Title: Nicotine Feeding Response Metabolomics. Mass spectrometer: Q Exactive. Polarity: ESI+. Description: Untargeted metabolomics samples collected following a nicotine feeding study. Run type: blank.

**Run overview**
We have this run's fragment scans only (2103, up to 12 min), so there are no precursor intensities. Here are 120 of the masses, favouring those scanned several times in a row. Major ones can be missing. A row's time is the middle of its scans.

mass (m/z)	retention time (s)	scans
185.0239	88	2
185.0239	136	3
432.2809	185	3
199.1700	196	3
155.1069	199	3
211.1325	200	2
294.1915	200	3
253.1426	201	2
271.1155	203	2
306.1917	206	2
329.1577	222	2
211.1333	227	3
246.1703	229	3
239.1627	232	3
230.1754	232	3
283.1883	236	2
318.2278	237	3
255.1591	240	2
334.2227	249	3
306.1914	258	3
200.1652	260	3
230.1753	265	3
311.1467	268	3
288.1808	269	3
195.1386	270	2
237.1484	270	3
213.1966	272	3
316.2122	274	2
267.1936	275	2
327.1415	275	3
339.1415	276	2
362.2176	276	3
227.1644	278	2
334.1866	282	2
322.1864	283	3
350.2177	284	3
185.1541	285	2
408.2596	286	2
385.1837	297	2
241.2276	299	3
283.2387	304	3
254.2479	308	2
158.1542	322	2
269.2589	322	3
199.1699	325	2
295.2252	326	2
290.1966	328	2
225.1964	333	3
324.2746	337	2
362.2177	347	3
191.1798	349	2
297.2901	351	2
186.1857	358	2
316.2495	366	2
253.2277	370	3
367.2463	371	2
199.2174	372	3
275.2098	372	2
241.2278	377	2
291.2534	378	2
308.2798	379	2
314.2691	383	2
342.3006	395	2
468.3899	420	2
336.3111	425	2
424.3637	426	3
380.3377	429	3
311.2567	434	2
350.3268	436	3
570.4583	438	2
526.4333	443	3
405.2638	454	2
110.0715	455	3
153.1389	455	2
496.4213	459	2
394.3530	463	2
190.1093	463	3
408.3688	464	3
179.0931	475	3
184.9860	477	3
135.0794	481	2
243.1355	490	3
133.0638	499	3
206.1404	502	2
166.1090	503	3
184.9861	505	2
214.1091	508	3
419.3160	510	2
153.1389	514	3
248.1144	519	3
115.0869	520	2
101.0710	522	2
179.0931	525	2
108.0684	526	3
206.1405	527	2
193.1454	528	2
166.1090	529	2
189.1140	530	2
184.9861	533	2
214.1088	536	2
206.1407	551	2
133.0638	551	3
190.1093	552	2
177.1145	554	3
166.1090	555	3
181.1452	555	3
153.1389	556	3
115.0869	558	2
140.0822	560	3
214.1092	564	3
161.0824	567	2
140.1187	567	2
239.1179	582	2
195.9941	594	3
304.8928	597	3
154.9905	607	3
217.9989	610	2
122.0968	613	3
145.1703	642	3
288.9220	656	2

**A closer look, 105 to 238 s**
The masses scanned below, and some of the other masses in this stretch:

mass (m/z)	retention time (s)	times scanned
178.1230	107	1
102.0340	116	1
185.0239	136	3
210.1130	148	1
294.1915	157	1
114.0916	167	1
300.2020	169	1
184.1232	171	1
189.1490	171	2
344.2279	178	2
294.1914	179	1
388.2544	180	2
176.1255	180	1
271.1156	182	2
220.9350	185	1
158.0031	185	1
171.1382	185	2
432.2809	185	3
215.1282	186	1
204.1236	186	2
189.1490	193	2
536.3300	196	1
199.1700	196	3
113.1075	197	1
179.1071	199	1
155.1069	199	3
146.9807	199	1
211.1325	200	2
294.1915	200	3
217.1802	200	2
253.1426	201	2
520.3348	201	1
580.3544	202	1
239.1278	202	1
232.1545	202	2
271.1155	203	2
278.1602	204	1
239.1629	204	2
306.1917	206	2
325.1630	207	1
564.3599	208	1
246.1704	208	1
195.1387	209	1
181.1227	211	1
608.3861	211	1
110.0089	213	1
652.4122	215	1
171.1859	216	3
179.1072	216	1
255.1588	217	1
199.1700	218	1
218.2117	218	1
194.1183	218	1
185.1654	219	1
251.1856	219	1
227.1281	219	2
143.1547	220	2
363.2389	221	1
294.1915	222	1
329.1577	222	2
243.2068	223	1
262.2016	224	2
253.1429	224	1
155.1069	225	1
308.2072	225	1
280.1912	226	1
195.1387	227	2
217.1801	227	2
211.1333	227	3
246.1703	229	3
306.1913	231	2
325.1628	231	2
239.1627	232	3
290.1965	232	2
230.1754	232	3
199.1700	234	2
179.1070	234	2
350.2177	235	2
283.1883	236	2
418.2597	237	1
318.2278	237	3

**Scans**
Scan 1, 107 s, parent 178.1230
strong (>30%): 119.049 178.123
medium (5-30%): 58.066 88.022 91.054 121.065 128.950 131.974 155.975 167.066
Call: Ion C11H16NO+, likely [M+H]+ of C11H15NO; structure open. This scan alone may not settle the call. (p = 0.87).
Annotated peaks:
58.066 C3H8N+
91.054 C7H7+ (C4H9NO lost)
119.049 C8H7O+ (C3H9N lost)
121.065 C8H9O+ (C3H7N lost)
178.123 C11H16NO+ (precursor)

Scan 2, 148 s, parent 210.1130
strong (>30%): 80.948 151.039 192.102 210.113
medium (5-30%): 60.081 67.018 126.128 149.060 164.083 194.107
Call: Composition C11H16NO3+; not identified further. (p = 0.99).
Annotated peaks:
60.081 C3H10N+
67.018 C4H3O+
126.128 C8H16N+ (C3O3 lost)
149.060 C9H9O2+ (C2H7NO lost)
151.039 C8H7O3+ (C3H9N lost)
164.083 C10H12O2+•
192.102 C11H14NO2+ (H2O lost)
210.113 C11H16NO3+ (precursor)

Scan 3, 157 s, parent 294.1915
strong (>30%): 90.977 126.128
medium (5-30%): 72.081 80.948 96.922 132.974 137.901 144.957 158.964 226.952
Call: Ion formula probably C13H28NO6+. Much of the strong signal is not assigned to this ion.

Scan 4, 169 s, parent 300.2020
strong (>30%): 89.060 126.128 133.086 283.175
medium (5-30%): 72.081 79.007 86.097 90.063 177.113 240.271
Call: Composition C12H30NO7+; not identified further. (p = 1.00). Likely class: Organooxygen compounds.
Annotated peaks:
89.060 C4H9O2+
133.086 C6H13O3+
283.175 C12H27O7+ (NH3 lost)

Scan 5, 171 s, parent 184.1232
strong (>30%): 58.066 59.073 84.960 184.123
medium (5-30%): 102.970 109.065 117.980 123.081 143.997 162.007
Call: No confident match or formula.

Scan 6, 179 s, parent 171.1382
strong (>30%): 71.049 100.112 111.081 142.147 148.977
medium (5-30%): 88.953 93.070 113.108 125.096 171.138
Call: Ion C10H19O2+, likely [M+H]+ of C10H18O2; structure open. Much of the strong signal is not assigned to this ion.

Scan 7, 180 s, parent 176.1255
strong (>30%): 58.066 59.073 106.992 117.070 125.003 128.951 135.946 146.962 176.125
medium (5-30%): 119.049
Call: No confident match or formula.

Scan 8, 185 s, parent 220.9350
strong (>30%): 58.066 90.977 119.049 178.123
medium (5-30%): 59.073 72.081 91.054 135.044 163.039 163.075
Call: Unassigned.

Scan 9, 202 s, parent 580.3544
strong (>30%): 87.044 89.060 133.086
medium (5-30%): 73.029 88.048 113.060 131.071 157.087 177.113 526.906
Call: Ion formula probably C24H54NO14+. (p = 0.66). Likely class: Organooxygen compounds.
Ranked candidates for C24H50O14 [M+NH4]+:
OCCOCCOCCOCCOCCOCCOCCOCCOCCOCCOCCOCCOO 20%
OCCOCCOCCOCCOCCOCCOOCCOCCOCCOCCOCCOCCO 4%
not listed 76%
Annotated peaks:
73.029 C3H5O2+
87.044 C4H7O2+
89.060 C4H9O2+
113.060 C6H9O2+
131.071 C6H11O3+
133.086 C6H13O3+
157.087 C8H13O3+
177.113 C8H17O4+

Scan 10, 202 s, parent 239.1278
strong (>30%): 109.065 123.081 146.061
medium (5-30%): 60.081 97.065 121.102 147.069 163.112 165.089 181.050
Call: Composition C13H19O4+; not identified further. (p = 0.95).
Annotated peaks:
97.065 C6H9O+
109.065 C7H9O+
121.102 C9H13+
123.081 C8H11O+
163.112 C11H15O+ (C2H4O3 lost)
181.050 C9H9O4+ (C4H10 lost)

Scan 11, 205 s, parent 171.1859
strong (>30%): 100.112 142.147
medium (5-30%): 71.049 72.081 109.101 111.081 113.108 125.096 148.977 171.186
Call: Ion C10H23N2+, likely [M+H]+ of C10H22N2; structure open. (p = 0.85).
Annotated peaks:
72.081 C4H10N+ (C6H13N lost)
100.112 C6H14N+ (C4H9N lost)
113.108 C6H13N2+ (C4H10 lost)
171.186 C10H23N2+ (precursor)

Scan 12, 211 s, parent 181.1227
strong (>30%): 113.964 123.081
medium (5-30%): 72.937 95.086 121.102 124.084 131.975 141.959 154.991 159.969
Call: Ion formula probably C11H17O2+. Possibly formed in the source. Much of the strong signal is not assigned to this ion.

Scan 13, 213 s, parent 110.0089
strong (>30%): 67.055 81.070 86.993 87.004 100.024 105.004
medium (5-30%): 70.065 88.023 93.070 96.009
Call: Likely magnesium adduct ion: MgC3H4NO2+. (p = 0.88)

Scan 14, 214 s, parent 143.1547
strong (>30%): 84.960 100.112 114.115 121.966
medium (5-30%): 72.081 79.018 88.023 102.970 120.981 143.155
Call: Ion C8H19N2+, likely [M+H]+ of C8H18N2; structure open. (p = 0.75).
Annotated peaks:
72.081 C4H10N+ (C4H9N lost)
100.112 C6H14N+ (C2H5N lost)
143.155 C8H19N2+ (precursor)

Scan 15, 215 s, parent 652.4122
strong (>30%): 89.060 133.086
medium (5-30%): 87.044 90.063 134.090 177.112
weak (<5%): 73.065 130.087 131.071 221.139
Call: C28H58O15, [M+NH4]+: HO-PEG14-OH or an isomer (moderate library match). C(COCCOCCOCCOCCOCCOCCO)OCCOCCOCCOCCOCCOCCOCCO.
Annotated peaks:
73.065 C4H9O+
87.044 C4H7O2+
89.060 C4H9O2+
131.071 C6H11O3+
133.086 C6H13O3+
177.112 C8H17O4+
221.139 C10H21O5+

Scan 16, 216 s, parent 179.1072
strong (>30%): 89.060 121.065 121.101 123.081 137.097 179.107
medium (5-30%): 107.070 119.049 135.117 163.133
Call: Composition C11H15O2+; not identified further. (p = 1.00).
Annotated peaks:
119.049 C8H7O+ (C3H8O lost)
121.065 C8H9O+ (C3H6O lost)
121.101 C9H13+ (C2H2O2 lost)
123.081 C8H11O+ (C3H4O lost)
135.117 C10H15+ (CO2 lost)
137.097 C9H13O+ (C2H2O lost)
179.107 C11H15O2+ (precursor)

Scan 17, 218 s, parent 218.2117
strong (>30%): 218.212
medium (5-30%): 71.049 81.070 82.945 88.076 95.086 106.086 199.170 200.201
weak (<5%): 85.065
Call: Composition C12H28NO2+; not identified further. (p = 0.99).
Annotated peaks:
71.049 C4H7O+
81.070 C6H9+
85.065 C5H9O+
95.086 C7H11+
200.201 C12H26NO+ (H2O lost)
218.212 C12H28NO2+ (precursor)

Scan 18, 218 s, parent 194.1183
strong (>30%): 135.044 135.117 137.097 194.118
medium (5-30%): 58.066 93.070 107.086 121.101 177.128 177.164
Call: Ion formula probably C11H16NO2+. (p = 0.78).
Annotated peaks:
58.066 C3H8N+
93.070 C7H9+
107.086 C8H11+ (C3H5NO2 lost)
121.101 C9H13+ (C2H3NO2 lost)
135.044 C8H7O2+ (C3H9N lost)
135.117 C10H15+ (CHNO2 lost)
137.097 C9H13O+ (C2H3NO lost)
194.118 C11H16NO2+ (precursor)

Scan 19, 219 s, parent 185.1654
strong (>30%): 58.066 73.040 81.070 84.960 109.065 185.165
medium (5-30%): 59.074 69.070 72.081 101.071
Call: Low-mass fragments fit 101.071 C4H9N2O+, 81.070 C6H9+, 73.040 C2H5N2O+, 72.081 C4H10N+, 69.070 C5H9+, 58.066 C3H8N+.

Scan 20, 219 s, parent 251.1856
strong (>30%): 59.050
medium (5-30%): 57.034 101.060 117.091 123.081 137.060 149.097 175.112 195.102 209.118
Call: Ion C12H27O5+, likely [M+H]+ of C12H26O5; structure open. (p = 0.96). Likely class: Organooxygen compounds.
Ranked candidates for C12H26O5 [M+H]+:
Tetrapropylene glycol, CC(O)COC(C)COC(C)COC(C)CO 48%
CC(O)COC(C)COCC(C)OCC(C)O 4%
not listed 48%
Annotated peaks:
57.034 C3H5O+
59.050 C3H7O+
101.060 C5H9O2+
117.091 C6H13O2+
123.081 C8H11O+
149.097 C10H13O+

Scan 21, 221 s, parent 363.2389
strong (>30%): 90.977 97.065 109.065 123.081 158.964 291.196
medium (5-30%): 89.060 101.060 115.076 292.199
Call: Low-mass fragments fit 123.081 C8H11O+, 115.076 C6H11O2+, 109.065 C7H9O+, 101.060 C5H9O2+, 97.065 C6H9O+, 89.060 C4H9O2+. Possible markers: 89.060 (polyethylene glycol unit).

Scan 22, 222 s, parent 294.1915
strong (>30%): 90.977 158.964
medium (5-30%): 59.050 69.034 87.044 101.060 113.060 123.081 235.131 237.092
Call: Reads as inorganic or metal-containing ion. This scan alone may not settle the call. (p = 0.78)

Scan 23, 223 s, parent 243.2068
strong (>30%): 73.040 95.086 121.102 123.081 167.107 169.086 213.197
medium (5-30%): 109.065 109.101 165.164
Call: Precursor loses CH2O to 213.197. Low-mass fragments fit 165.164 C12H21+, 121.102 C9H13+, 109.101 C8H13+, 95.086 C7H11+, 73.040 C2H5N2O+.

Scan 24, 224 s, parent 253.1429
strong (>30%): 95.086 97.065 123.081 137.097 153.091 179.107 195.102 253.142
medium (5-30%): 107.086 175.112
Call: Precursor loses C6H10O4 to 107.086. Low-mass fragments fit 153.091 C9H13O2+, 137.097 C9H13O+, 123.081 C8H11O+, 107.086 C8H11+, 97.065 C6H9O+, 95.086 C7H11+.

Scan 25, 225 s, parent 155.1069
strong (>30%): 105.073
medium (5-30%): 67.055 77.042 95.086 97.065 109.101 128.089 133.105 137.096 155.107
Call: Ion C9H15O2+, likely [M+H]+ of C9H14O2; structure open. Much of the strong signal is not assigned to this ion.

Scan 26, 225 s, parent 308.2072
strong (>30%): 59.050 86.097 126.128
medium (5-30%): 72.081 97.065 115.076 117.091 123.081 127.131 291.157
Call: Ion formula probably C14H30NO6+. (p = 0.84).
Annotated peaks:
59.050 C3H7O+
72.081 C4H10N+
86.097 C5H12N+
97.065 C6H9O+
115.076 C6H11O2+
117.091 C6H13O2+
123.081 C8H11O+
126.128 C8H16N+

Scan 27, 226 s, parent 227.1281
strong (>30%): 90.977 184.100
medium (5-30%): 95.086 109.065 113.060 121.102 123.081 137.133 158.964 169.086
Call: Ion C12H19O4+, likely [M+H]+ of C12H18O4; structure open. Much of the strong signal is not assigned to this ion.

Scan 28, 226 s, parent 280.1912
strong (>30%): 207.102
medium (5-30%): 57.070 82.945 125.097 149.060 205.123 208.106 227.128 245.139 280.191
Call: Composition C16H26NO3+; not identified further. (p = 1.00).
Annotated peaks:
57.070 C4H9+
125.097 C8H13O+
149.060 C9H9O2+
205.123 C13H17O2+ (C3H9NO lost)
207.102 C12H15O3+ (C4H11N lost)
280.191 C16H26NO3+ (precursor)

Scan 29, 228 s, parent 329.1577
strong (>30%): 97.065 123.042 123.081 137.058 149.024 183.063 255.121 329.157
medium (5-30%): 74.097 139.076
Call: Ion C14H26NaO7+, likely [M+Na]+ of C14H26O7; structure open. This scan alone may not settle the call. (p = 0.74).
Annotated peaks:
97.065 C6H9O+
123.042 C5H8NaO2+
123.081 C8H11O+
137.058 C6H10NaO2+
139.076 C8H11O2+
149.024 C8H5O3+
183.063 C7H12NaO4+
255.121 C11H20NaO5+ (C3H6O2 lost)
329.157 C14H26NaO7+ (precursor)

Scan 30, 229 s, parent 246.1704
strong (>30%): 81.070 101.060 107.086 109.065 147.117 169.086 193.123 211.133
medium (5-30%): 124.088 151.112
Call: Composition C12H24NO4+; not identified further. (p = 1.00).
Annotated peaks:
81.070 C6H9+
101.060 C5H9O2+
107.086 C8H11+
109.065 C7H9O+
147.117 C11H15+
151.112 C10H15O+
169.086 C9H13O3+
193.123 C12H17O2+ (2 H2O + NH3 lost)
211.133 C12H19O3+ (H2O + NH3 lost)

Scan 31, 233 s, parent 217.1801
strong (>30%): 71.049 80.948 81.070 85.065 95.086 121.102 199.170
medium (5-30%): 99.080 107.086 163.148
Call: Ion C12H25O3+, likely [M+H]+ of C12H24O3; structure open. (p = 0.95).
Annotated peaks:
71.049 C4H7O+
81.070 C6H9+
85.065 C5H9O+
95.086 C7H11+
99.080 C6H11O+
107.086 C8H11+
121.102 C9H13+
163.148 C12H19+ (3 H2O lost)
199.170 C12H23O2+ (H2O lost)

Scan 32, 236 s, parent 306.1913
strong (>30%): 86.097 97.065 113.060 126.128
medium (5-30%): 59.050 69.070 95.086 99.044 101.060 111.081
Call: Composition C14H28NO6+; not identified further. (p = 0.99).
Annotated peaks:
59.050 C3H7O+
69.070 C5H9+
95.086 C7H11+
97.065 C6H9O+
99.044 C5H7O2+
101.060 C5H9O2+
111.081 C7H11O+
113.060 C6H9O2+

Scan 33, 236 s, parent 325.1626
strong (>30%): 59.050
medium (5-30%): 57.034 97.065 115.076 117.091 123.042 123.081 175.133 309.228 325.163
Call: Ion formula probably C15H26NaO6+. (p = 0.62).
Annotated peaks:
57.034 C3H5O+
59.050 C3H7O+
97.065 C6H9O+
115.076 C6H11O2+
117.091 C6H13O2+
123.042 C5H8NaO2+
123.081 C8H11O+
175.133 C9H19O3+
325.163 C15H26NaO6+ (precursor)

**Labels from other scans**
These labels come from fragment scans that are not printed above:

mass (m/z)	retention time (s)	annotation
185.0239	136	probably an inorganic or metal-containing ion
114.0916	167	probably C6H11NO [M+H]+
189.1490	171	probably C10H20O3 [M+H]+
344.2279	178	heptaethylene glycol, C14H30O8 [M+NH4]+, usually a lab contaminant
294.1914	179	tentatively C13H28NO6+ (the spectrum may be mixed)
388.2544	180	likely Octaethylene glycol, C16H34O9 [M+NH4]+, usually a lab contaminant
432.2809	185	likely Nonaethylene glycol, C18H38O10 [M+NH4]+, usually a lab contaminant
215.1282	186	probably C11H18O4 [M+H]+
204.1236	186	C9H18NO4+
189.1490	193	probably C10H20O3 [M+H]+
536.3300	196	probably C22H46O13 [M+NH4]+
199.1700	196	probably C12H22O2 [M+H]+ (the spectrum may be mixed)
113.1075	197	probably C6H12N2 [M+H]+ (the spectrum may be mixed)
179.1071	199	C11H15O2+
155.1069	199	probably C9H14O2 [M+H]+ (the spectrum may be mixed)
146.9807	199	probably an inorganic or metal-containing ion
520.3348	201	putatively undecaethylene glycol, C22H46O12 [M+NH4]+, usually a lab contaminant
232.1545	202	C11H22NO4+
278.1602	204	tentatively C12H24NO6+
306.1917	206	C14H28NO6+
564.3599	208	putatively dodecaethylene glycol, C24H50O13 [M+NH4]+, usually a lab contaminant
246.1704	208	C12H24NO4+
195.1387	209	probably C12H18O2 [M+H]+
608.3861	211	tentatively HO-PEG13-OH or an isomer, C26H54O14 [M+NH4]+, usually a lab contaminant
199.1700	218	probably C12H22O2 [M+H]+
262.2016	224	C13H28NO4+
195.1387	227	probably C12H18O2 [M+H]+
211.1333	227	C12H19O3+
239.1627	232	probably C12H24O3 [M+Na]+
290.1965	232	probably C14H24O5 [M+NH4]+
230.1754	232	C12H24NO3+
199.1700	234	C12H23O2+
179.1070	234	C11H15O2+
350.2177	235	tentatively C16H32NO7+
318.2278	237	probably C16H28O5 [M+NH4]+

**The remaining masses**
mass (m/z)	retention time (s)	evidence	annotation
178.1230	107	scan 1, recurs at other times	probably C11H15NO [M+H]+ (perhaps background, or a peak's tail)
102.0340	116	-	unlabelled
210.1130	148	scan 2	C11H16NO3+
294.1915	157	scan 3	tentatively C13H28NO6+ (the spectrum may be mixed)
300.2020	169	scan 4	C12H30NO7+
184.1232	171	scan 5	unlabelled
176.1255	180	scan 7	unlabelled
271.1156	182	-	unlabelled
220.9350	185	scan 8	unlabelled
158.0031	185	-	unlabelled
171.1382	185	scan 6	probably C10H18O2 [M+H]+ (the spectrum may be mixed)
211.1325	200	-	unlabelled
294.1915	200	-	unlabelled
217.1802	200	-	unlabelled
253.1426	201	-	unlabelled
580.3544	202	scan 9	tentatively C24H54NO14+
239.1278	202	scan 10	C13H19O4+
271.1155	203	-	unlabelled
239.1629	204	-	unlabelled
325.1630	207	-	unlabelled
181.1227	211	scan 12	tentatively C11H17O2+ (the spectrum may be mixed)
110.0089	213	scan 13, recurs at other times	probably a magnesium adduct ion (perhaps background, or a peak's tail)
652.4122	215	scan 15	tentatively HO-PEG14-OH or an isomer, C28H58O15 [M+NH4]+, usually a lab contaminant
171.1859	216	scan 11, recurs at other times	probably C10H22N2 [M+H]+ (perhaps background, or a peak's tail)
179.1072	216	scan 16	C11H15O2+
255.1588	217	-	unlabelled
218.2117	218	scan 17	C12H28NO2+
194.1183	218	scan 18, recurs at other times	tentatively C11H16NO2+ (perhaps background, or a peak's tail)
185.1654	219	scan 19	unlabelled
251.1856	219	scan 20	probably C12H26O5 [M+H]+
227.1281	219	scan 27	probably C12H18O4 [M+H]+ (the spectrum may be mixed)
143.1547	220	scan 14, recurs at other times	probably C8H18N2 [M+H]+ (perhaps background, or a peak's tail)
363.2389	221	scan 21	unlabelled
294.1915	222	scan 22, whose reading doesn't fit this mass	unlabelled
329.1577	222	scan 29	probably C14H26O7 [M+Na]+
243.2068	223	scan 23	unlabelled
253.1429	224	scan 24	unlabelled
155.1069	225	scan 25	probably C9H14O2 [M+H]+ (the spectrum may be mixed)
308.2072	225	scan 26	tentatively C14H30NO6+
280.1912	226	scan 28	C16H26NO3+
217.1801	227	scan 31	probably C12H24O3 [M+H]+
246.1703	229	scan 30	C12H24NO4+
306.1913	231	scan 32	C14H28NO6+
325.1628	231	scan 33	tentatively C15H26NaO6+
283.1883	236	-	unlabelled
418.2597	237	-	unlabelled